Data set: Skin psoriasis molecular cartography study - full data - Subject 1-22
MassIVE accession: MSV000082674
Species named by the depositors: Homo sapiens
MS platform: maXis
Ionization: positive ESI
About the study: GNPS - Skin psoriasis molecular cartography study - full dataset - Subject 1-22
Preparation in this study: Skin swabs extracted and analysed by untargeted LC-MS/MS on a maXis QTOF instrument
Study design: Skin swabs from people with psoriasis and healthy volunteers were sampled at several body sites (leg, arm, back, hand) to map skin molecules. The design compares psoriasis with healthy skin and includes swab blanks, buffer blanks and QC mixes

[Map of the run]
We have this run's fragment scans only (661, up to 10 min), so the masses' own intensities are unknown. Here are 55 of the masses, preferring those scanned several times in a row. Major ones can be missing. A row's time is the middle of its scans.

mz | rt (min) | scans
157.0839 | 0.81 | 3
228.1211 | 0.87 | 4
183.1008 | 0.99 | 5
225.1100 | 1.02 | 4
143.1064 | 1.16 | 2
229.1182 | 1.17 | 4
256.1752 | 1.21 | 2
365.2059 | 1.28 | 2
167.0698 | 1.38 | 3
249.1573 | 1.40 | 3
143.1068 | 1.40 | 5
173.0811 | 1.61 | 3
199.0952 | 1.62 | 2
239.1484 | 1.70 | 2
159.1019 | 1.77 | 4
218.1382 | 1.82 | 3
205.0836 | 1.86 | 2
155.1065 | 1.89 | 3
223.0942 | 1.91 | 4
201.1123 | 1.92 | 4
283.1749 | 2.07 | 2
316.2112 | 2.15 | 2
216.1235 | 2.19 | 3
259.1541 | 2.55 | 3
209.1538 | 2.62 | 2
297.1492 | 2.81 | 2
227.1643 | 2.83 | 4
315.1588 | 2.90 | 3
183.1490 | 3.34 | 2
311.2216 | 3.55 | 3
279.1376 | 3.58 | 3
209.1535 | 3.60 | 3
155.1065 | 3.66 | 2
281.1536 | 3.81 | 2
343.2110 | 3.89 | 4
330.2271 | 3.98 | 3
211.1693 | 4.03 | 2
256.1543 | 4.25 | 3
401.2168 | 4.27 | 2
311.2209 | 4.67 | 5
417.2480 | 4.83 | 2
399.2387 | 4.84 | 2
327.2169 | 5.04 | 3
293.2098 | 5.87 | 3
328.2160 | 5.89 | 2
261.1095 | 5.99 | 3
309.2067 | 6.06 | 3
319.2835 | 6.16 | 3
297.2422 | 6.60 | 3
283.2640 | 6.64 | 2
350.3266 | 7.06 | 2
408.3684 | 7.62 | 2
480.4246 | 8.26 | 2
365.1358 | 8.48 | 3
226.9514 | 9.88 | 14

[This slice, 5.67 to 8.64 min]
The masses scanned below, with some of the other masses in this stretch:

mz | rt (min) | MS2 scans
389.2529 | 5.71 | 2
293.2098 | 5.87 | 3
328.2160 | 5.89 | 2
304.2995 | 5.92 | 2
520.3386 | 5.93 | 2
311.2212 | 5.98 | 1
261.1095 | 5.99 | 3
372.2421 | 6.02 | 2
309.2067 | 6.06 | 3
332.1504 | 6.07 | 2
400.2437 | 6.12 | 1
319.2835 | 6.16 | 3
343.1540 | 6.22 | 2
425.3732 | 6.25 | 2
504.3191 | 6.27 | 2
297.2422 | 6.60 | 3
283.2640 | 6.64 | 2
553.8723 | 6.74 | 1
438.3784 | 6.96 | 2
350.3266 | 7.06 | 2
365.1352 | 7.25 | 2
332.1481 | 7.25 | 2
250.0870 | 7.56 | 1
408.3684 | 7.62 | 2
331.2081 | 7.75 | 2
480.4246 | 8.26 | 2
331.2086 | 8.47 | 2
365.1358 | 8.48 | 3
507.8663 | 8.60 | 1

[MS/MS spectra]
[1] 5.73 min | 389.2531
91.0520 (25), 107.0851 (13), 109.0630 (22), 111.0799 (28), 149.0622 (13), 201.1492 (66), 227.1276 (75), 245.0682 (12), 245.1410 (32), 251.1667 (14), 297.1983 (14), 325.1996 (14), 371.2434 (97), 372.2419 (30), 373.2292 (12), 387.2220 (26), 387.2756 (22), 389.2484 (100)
Losses from the precursor: H2O to 371.2434. By mass alone: 107.0851 C8H11+. Tentative formulas, best first: C21H33N4O3+ 0.09. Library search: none.

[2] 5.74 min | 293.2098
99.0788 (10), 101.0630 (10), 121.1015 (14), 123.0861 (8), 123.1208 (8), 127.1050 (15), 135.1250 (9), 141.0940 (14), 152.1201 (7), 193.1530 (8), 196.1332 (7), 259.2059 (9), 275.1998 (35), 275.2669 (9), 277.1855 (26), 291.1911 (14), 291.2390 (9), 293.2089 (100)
Best ion formula, uncertain: C18H29O3+. This scan alone may not settle the call.

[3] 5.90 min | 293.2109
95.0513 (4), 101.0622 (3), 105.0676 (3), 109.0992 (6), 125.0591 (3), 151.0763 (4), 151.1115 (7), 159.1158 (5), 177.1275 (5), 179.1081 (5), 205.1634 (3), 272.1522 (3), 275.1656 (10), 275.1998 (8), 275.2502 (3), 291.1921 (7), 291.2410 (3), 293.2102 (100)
Ion formula C18H29O3+; adduct and structure open.

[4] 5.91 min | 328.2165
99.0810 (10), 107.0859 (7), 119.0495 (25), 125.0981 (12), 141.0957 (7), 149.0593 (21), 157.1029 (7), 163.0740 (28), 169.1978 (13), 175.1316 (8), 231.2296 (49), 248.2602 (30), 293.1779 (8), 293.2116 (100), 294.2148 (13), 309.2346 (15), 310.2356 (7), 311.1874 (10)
Losses from the precursor: SO3 to 248.2602. By mass alone: 107.0859 C8H11+, 99.0810 C6H11O+. Formula: undetermined. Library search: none.

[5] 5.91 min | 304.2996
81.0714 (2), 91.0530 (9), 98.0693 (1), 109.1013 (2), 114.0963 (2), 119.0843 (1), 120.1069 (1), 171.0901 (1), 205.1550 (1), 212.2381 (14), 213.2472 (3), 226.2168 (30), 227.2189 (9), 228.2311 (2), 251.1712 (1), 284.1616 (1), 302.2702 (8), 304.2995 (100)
Best ion formula, uncertain: C21H38N+.

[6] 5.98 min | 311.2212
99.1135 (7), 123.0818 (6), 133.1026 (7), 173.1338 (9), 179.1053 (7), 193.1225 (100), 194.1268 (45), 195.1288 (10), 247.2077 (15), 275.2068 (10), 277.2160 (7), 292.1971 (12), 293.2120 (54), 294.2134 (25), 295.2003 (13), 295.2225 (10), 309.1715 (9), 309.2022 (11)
C18H31O4+; most likely C18H30O4 as [M+H]+. No structure assigned. (p = 0.78).
Assigned peaks:
  m/z 293.2120 C18H29O3+ (H2O lost)
  m/z 193.1225 C12H17O2+
  m/z 179.1053 C11H15O2+

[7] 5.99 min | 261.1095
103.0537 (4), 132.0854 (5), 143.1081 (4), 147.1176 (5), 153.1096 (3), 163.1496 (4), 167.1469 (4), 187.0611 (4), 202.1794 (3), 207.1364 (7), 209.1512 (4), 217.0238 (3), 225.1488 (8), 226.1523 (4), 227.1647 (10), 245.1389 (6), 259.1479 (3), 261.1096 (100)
By mass alone: 147.1176 C11H15+, 103.0537 C8H7+. Formula: undetermined. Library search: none.

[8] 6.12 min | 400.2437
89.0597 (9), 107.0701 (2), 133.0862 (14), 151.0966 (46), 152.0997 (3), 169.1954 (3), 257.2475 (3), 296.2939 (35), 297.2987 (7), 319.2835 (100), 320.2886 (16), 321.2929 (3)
Best ion formula, uncertain: C18H39O7S+. The selected precursor is its M+1 isotope peak. (p = 0.58)

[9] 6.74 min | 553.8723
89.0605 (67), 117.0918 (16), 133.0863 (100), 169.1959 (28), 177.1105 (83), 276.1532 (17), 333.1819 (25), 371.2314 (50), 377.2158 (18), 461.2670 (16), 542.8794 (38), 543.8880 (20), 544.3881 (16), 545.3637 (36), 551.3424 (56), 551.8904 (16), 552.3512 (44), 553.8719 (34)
By mass alone: 169.1959 C12H25+, 117.0918 C6H13O2+, 89.0605 C4H9O2+. Possible markers: 89.0605 (polyethylene glycol unit). Formula: undetermined. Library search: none.

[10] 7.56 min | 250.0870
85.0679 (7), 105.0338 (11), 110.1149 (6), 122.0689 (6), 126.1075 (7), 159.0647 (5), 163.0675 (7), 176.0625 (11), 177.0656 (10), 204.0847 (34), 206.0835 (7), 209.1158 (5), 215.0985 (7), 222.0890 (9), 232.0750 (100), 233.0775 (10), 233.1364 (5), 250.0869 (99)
Ion formula C16H12NO2+; adduct and structure open. May be an in-source fragment. (p = 0.98).
Assigned peaks:
  m/z 250.0869 precursor
  m/z 232.0750 C16H10NO+ (H2O lost)
  m/z 176.0625 C14H8+•
  m/z 105.0338 C7H5O+

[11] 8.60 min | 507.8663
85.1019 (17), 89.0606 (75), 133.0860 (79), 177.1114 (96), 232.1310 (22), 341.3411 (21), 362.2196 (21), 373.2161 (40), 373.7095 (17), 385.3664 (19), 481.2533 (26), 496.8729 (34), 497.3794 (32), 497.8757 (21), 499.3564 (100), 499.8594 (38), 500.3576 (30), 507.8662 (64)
By mass alone: 89.0606 C4H9O2+, 85.1019 C6H13+. Possible markers: 89.0606 (polyethylene glycol unit). Formula: undetermined. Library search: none.

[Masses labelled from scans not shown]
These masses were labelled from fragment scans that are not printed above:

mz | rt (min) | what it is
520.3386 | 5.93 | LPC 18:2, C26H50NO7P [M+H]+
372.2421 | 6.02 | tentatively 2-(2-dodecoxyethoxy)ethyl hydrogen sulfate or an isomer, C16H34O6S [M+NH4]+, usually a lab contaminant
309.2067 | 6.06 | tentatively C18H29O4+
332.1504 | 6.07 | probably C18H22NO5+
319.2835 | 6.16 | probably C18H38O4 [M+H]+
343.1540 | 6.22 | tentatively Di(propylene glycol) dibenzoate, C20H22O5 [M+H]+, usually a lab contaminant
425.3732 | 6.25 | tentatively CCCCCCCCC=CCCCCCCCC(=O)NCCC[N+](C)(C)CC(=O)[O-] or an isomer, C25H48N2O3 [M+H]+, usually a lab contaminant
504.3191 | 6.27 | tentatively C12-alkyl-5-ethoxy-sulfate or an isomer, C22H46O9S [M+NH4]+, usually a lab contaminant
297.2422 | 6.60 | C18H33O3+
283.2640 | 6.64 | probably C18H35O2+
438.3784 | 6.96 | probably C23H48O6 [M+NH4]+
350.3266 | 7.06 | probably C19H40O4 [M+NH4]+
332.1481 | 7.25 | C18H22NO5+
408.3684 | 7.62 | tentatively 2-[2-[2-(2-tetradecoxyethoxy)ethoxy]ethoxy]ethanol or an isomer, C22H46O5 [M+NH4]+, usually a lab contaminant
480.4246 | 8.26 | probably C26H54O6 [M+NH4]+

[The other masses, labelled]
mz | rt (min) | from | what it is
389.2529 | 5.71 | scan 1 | unknown
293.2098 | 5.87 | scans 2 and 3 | tentatively C18H29O3+
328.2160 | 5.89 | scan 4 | unknown
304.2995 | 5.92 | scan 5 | tentatively C21H38N+
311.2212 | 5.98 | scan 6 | probably C18H30O4 [M+H]+
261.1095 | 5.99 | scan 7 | unknown
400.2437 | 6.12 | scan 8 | perhaps an isotope peak of C18H39O7S+
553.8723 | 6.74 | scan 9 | unknown
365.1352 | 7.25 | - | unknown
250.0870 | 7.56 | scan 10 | probably C16H12NO2+
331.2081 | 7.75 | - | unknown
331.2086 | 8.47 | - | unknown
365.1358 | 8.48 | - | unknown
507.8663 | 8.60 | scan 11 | unknown